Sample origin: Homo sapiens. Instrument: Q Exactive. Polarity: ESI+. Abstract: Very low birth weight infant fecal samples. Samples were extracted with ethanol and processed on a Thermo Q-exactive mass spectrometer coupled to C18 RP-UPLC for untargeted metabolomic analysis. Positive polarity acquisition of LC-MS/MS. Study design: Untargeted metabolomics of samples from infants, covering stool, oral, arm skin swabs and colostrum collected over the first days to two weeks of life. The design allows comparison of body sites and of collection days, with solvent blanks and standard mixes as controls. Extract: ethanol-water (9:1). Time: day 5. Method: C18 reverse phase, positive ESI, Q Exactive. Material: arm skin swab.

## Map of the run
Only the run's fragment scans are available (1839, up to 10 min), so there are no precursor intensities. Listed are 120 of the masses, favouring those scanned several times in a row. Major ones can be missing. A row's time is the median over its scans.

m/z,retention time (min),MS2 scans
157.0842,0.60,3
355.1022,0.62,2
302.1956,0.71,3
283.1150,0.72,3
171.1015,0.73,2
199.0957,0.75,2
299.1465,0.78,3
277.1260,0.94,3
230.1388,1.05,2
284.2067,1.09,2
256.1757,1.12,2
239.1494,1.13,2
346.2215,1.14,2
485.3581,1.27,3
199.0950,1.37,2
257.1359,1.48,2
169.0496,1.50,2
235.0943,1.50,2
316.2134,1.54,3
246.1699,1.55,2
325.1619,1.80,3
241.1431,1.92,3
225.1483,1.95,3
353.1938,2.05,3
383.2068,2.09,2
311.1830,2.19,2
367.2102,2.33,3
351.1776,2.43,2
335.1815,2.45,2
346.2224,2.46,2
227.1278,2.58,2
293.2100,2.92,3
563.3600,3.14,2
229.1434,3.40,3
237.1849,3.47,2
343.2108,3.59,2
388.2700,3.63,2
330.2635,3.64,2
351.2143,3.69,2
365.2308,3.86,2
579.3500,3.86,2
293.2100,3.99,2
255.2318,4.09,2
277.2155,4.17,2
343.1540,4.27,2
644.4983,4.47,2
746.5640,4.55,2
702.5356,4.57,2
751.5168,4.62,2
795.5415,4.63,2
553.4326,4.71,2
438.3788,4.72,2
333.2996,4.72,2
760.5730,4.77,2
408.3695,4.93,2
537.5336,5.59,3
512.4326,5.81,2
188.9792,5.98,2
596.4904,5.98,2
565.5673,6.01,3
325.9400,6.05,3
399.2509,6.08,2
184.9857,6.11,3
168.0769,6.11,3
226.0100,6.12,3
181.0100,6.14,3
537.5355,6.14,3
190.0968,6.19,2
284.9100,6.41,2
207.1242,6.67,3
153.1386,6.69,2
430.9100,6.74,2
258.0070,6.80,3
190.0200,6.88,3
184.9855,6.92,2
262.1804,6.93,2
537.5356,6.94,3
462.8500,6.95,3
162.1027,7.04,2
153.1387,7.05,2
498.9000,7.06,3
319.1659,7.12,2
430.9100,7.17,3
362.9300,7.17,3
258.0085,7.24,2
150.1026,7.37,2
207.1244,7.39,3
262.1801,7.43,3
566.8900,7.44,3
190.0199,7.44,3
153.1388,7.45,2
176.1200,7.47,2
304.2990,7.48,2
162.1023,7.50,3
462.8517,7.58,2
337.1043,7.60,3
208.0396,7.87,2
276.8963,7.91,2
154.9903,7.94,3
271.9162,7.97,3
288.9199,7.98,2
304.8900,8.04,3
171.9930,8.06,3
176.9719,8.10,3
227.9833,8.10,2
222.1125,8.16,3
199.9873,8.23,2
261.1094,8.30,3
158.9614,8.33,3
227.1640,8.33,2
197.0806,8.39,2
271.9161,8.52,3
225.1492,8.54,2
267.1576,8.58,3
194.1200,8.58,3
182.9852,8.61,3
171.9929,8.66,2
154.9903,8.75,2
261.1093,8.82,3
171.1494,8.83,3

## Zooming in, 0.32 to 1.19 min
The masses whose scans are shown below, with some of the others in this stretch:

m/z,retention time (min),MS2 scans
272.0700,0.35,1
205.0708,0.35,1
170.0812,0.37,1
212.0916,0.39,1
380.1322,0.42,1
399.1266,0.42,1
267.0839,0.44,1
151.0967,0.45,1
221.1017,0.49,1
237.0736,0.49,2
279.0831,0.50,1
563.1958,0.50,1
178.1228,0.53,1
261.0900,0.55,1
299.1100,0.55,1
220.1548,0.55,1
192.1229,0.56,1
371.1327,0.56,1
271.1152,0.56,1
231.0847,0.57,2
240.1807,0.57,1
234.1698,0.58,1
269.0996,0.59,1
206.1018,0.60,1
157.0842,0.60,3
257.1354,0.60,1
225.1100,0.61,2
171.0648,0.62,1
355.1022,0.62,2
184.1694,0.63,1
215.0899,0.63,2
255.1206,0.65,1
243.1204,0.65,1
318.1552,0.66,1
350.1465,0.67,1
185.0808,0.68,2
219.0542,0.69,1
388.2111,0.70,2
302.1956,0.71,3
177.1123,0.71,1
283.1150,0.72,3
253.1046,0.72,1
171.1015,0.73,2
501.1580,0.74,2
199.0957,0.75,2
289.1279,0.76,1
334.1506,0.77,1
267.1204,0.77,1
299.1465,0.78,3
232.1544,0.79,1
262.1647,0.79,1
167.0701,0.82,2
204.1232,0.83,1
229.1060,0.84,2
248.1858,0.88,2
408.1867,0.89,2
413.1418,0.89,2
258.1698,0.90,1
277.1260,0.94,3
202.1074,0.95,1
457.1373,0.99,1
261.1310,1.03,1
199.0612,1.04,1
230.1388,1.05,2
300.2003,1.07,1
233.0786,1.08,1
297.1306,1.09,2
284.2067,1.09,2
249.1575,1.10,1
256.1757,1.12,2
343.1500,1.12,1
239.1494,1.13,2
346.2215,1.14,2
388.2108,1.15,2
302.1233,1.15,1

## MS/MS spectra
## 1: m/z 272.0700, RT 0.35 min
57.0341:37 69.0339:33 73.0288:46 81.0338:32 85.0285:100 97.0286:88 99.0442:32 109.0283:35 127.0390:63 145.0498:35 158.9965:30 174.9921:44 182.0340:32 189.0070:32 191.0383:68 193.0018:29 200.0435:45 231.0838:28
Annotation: Low-mass fragments fit 85.0285 C4H5O2+, 73.0288 C3H5O2+, 69.0339 C4H5O+, 57.0341 C3H5O+. Ranked ion formulas (unconfirmed): C10H14N3O4S+, score 0.30. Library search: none.

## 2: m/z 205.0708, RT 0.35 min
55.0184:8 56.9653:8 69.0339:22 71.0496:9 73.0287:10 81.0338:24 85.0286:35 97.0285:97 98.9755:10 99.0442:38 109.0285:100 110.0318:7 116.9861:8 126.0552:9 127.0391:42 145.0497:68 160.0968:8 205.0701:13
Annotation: Ion formula C8H13O6+; adduct and structure open. Confidence 1.00.

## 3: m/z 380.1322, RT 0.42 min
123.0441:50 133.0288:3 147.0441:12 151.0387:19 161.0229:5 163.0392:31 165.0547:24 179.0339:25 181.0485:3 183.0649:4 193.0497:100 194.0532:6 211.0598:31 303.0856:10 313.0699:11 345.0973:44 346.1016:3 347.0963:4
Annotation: Ion C18H22NO8+, likely [M+NH4]+ of C18H18O8; structure open. Confidence 1.00.
Structure candidates for C18H18O8 [M+NH4]+, most likely first:
- COC(=O)Cc1c(O)cc(O)c2c1OC(c1ccc(O)c(O)c1)C(O)C2 0.24
- not listed 0.76

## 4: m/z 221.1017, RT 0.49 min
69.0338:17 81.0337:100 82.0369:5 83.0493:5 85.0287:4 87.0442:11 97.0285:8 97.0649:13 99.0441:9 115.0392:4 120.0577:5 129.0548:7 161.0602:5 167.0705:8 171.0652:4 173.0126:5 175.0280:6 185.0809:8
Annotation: Ion C9H17O6+, likely [M+H]+ of C9H16O6; structure open. Confidence 0.91.

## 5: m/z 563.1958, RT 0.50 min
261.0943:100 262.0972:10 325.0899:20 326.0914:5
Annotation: Best ion formula, uncertain: C22H36NaO15+. This ion alone may not settle the call. Confidence 0.79.

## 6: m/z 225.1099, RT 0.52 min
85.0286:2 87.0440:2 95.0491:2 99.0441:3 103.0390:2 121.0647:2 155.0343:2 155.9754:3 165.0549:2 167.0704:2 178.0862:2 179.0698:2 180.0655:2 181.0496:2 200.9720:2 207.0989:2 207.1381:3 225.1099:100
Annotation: Mass differences fit H2O to 207.0989. Best ion formula, uncertain: C10H18NaO4+. A better scan would help confirm this.

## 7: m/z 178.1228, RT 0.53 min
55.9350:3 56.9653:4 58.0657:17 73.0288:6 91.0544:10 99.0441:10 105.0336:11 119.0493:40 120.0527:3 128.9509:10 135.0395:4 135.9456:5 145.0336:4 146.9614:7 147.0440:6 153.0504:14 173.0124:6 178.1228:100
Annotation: Mass differences fit C3H9N to 119.0493. Tentatively trimethyl(phenacyl)azanium, C[N+](C)(C)CC(=O)c1ccccc1 or a related isomer (C11H16NO, [M]+). Confidence 0.51.
Structure candidates for C11H16NO [M]+, most likely first:
- trimethyl(phenacyl)azanium, C[N+](C)(C)CC(=O)c1ccccc1 0.49
- not listed 0.51

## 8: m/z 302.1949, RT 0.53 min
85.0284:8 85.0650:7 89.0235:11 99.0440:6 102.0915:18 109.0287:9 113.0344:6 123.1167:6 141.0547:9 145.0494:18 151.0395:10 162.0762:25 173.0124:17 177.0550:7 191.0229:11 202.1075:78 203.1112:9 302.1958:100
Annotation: Best ion formula, uncertain: C15H28NO5+. Confidence 0.56.
Structure candidates for C15H27NO5 [M+H]+, most likely first:
- CC1(C)CC(O)CC(C)(C)N1CCOC(=O)CCC(=O)O 0.22
- CC1(C)CC(O)CC(C)(C)N1CCOC(=O)CCOC=O 0.08
- not listed 0.70

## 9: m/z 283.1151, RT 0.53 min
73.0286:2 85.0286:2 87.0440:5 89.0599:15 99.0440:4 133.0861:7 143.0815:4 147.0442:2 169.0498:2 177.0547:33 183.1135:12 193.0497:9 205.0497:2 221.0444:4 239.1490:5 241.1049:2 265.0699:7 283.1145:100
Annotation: Ion C12H20NaO6+, likely [M+Na]+ of C12H20O6; structure open. Confidence 0.79.

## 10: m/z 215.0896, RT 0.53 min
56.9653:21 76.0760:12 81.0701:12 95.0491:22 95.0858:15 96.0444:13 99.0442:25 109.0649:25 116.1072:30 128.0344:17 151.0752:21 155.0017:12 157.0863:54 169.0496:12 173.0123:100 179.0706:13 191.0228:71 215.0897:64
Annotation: Low-mass fragments fit 76.0760 C3H10NO+. No formula scored well. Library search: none.

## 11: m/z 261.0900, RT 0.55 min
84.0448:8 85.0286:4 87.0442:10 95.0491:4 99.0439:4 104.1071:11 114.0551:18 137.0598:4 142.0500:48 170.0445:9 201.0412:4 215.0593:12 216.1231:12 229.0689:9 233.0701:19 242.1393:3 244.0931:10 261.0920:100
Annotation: Low-mass fragments fit 142.0500 C6H8NO3+, 114.0551 C5H8NO2+, 104.1071 C5H14NO+, 87.0442 C4H7O2+, 84.0448 C4H6NO+. Ranked ion formulas (unconfirmed): C10H17N2O4S+, score 0.26. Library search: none.

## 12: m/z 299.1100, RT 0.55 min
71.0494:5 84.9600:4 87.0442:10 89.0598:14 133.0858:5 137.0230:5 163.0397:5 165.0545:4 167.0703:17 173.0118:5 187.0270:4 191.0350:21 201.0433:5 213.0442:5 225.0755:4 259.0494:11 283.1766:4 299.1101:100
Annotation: Best ion formula, uncertain: C12H20NaO7+. A better scan would help confirm this. Confidence 0.78.
Structure candidates for C12H20O7 [M+Na]+, most likely first:
- Triethyl citrate, CCOC(=O)CC(O)(CC(=O)OCC)C(=O)OCC 0.24
- 3R-[3R-(3R-Hydroxybutyryloxy)-butyryloxy)buteric acid, CC(O)CC(=O)OC(C)CC(=O)OC(C)CC(=O)O 0.03
- not listed 0.73

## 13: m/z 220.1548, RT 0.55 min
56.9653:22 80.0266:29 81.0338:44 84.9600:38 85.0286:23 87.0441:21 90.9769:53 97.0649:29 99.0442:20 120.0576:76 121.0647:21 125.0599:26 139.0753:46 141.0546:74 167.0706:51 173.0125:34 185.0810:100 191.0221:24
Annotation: Low-mass fragments fit 87.0441 C4H7O2+. No formula scored well. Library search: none.

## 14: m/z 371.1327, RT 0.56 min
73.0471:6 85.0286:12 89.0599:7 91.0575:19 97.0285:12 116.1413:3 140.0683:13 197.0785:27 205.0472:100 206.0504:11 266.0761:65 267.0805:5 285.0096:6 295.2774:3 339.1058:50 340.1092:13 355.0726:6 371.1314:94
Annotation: Mass differences fit CH4O to 339.1058. Low-mass fragments fit 89.0599 C4H9O2+, 85.0286 C4H5O2+. No formula scored well. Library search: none.

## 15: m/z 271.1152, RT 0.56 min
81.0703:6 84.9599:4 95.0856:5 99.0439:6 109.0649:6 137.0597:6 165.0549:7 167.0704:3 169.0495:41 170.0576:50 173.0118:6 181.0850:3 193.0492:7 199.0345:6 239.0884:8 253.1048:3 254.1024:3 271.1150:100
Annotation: Mass differences fit CH4O to 239.0884. Ion C11H20NaO6+, likely [M+Na]+ of C11H20O6; structure open. A better scan would help confirm this. Confidence 0.80.

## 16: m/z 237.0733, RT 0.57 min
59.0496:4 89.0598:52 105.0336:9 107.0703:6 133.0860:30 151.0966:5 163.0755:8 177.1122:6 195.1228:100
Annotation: Best ion formula, uncertain: C10H14NaO5+. This ion alone may not settle the call. Some main peaks are unassigned, so the spectrum may be mixed.

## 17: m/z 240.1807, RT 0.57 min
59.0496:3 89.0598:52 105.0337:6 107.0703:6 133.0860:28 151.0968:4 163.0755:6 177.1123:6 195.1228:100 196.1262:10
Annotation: Mass differences fit C2H7N to 195.1228. [M+NH4]+ of C10H22O5, probably 3,6,9,12-Tetraoxatetradecan-1-ol, CCOCCOCCOCCOCCO. Confidence 0.73. Class: Organooxygen compounds.
Structure candidates for C10H22O5 [M+NH4]+, most likely first:
- 3,6,9,12-Tetraoxatetradecan-1-ol, CCOCCOCCOCCOCCO 0.73
- not listed 0.27

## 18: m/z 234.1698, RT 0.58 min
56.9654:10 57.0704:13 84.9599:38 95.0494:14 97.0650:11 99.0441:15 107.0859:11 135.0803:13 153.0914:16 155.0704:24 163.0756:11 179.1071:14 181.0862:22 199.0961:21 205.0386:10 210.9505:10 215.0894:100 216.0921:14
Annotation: Best ion formula, uncertain: C11H24NO4+. A better scan would help confirm this.

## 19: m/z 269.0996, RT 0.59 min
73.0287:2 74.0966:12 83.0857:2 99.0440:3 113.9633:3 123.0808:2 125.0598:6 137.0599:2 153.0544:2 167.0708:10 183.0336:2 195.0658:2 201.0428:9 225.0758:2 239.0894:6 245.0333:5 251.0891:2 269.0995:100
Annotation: Mass differences fit H2O to 251.0891, CH2O to 239.0894. Best ion formula, uncertain: C11H18NaO6+. A better scan would help confirm this. Confidence 0.81.

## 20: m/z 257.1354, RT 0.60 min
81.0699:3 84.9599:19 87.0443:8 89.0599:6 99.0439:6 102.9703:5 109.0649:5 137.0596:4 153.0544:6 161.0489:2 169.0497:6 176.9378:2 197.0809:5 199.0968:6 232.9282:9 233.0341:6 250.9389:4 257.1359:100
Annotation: Low-mass fragments fit 89.0599 C4H9O2+, 87.0443 C4H7O2+, 81.0699 C6H9+. No formula scored well. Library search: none.

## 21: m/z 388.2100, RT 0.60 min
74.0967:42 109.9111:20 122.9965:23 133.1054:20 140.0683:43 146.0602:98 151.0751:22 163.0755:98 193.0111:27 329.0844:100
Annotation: Best ion formula, uncertain: C22H30NO5+. A better scan would help confirm this. Confidence 0.71.

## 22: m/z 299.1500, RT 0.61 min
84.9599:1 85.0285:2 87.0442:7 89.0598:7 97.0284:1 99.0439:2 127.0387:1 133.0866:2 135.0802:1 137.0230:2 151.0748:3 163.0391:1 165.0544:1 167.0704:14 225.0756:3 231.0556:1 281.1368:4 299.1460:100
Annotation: Low-mass fragments fit 133.0866 C6H13O3+, 89.0598 C4H9O2+, 87.0442 C4H7O2+, 85.0285 C4H5O2+. Ranked ion formulas (unconfirmed): C15H23O6+, score 0.88. Top candidate: [M+H]+ of C15H22O6. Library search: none.

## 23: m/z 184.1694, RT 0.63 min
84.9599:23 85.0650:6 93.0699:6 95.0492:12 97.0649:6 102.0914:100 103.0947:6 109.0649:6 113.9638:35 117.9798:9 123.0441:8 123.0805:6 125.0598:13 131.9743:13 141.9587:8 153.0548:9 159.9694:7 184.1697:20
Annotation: Ion C11H22NO+, likely [M+H]+ of C11H21NO; structure open. Confidence 0.87.

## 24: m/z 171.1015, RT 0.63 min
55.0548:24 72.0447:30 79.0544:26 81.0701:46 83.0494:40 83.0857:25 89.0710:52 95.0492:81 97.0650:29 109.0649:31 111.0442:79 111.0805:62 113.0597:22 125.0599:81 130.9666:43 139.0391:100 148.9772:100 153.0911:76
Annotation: Mass differences fit H2O to 153.0911, C2H6O to 125.0599, C2H4O2 to 111.0805. Ion C9H15O3+, likely [M+H]+ of C9H14O3; structure open. Confidence 0.93.

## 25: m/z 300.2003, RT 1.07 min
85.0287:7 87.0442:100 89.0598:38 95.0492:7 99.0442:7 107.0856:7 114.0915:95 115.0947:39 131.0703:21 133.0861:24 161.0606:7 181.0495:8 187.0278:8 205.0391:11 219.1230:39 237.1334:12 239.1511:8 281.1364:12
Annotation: Ion formula C12H30NO7+; adduct and structure open. Confidence 1.00.

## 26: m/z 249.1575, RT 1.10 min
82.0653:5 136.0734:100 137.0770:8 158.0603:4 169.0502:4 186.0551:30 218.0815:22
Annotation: Ion formula C12H22N2NaO2+; adduct and structure open. This ion alone may not settle the call. Confidence 0.96.

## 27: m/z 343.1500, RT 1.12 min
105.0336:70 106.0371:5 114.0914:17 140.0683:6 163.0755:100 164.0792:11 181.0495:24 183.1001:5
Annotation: Ion formula C15H23N2O7+; adduct and structure open. This ion alone may not settle the call. Confidence 0.95.

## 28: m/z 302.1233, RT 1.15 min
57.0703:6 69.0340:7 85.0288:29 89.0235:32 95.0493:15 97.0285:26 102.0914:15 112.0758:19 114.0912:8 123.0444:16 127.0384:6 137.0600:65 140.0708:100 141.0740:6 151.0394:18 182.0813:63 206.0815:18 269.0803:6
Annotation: Ion C13H20NO7+, likely [M+H]+ of C13H19NO7; structure open. Confidence 0.92.
Structure candidates for C13H19NO7 [M+H]+, most likely first:
- CCC1=C(C)C(=O)N(C2OC(CO)C(O)C(O)C2O)C1=O 0.35
- COc1ccc(NC2OC(CO)C(O)C(O)C2O)c(O)c1 0.03
- not listed 0.62

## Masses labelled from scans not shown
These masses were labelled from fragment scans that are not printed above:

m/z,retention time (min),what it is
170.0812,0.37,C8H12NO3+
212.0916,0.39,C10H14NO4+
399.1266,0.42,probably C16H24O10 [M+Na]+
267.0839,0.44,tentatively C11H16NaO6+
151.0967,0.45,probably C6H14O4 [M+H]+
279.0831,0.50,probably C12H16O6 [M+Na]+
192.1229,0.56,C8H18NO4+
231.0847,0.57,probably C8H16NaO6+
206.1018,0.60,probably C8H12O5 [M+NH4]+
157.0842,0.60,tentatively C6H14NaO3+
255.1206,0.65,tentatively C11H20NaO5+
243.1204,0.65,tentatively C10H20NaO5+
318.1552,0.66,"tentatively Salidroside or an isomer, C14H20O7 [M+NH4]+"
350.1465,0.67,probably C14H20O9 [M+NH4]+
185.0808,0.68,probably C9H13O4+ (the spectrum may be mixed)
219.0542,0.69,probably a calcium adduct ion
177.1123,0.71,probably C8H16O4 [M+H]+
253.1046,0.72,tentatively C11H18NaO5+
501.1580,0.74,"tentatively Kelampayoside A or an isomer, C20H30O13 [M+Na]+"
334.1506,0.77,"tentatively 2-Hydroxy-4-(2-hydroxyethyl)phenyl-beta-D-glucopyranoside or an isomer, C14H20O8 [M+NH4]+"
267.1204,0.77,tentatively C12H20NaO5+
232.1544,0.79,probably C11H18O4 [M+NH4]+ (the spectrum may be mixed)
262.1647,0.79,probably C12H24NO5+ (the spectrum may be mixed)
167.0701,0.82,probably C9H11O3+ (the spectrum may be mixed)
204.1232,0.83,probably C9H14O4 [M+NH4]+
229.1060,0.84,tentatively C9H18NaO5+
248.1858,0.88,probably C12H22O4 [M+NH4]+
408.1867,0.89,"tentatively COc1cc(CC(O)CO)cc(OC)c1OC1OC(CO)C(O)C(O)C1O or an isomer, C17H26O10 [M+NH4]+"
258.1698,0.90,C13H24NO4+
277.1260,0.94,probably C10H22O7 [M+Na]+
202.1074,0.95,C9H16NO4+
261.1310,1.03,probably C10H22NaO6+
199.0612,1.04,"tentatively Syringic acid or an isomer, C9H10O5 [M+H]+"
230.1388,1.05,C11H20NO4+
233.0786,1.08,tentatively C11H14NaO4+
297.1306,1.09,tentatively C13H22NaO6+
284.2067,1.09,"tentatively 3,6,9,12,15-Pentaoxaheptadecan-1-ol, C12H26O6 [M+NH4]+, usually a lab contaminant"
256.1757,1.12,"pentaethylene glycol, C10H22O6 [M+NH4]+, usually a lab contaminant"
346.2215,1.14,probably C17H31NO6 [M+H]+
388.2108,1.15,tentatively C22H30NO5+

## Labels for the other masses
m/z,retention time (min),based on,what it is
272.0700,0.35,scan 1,unassigned
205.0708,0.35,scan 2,C8H13O6+
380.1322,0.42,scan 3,probably C18H18O8 [M+NH4]+
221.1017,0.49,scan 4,probably C9H16O6 [M+H]+
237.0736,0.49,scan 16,tentatively C10H14NaO5+ (the spectrum may be mixed)
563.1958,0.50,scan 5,tentatively C22H36NaO15+
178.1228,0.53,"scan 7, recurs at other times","tentatively trimethyl(phenacyl)azanium or an isomer, C11H16NO [M]+ (perhaps background, or a peak's tail)"
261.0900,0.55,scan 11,unassigned
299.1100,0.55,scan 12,tentatively C12H20NaO7+
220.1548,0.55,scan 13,unassigned
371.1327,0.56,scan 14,unassigned
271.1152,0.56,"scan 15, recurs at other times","probably C11H20O6 [M+Na]+ (perhaps background, or a peak's tail)"
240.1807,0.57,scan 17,"likely 3,6,9,12-Tetraoxatetradecan-1-ol, C10H22O5 [M+NH4]+, usually a lab contaminant"
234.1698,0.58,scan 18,tentatively C11H24NO4+
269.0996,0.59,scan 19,tentatively C11H18NaO6+
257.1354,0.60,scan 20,unassigned
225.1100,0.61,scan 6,tentatively C10H18NaO4+
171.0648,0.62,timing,probably [M+H-H2O]+ of the molecule that gives 206.1018 (C8H12O5)
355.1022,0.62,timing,probably [M+Na]+ of the molecule that gives 350.1465 (C14H20O9)
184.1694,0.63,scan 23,probably C11H21NO [M+H]+
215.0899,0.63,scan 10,unassigned
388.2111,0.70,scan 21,tentatively C22H30NO5+
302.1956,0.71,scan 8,tentatively C15H28NO5+
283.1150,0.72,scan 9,probably C12H20O6 [M+Na]+
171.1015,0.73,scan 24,probably C9H14O3 [M+H]+
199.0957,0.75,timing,probably [M+Na]+ of the molecule that gives 177.1123 (C8H16O4)
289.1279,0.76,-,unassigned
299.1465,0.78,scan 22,unassigned
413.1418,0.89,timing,probably [M+Na]+ of the molecule that gives 408.1867 (tentatively COc1cc(CC(O)CO)cc(OC)c1OC1OC(CO)C(O)C(O)C1O or an isomer)
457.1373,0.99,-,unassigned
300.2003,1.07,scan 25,C12H30NO7+
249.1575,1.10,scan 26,probably C12H22N2NaO2+
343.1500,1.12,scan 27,probably C15H23N2O7+
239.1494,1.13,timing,"probably [M+H]+ of the molecule that gives 256.1757 (pentaethylene glycol), usually a lab contaminant"
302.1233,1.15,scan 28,probably C13H19NO7 [M+H]+

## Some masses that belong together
- At 0.60 min, 2 masses probably come from one molecule, C8H12O5: 206.1018 [M+NH4]+ and 171.0648 [M+H-H2O]+.
- At 0.67 min, 2 masses probably come from one molecule, C14H20O9: 350.1465 [M+NH4]+ and 355.1022 [M+Na]+.
- At 0.71 min, 2 masses probably come from one molecule, C8H16O4: 177.1123 [M+H]+ and 199.0957 [M+Na]+.
- At 0.89 min, 2 masses probably come from one molecule, tentatively COc1cc(CC(O)CO)cc(OC)c1OC1OC(CO)C(O)C(O)C1O or an isomer (C17H26O10): 408.1867 [M+NH4]+ and 413.1418 [M+Na]+.
- At 1.12 min, 2 masses probably come from one molecule, pentaethylene glycol (C10H22O6), usually a lab contaminant: 256.1757 [M+NH4]+ and 239.1494 [M+H]+.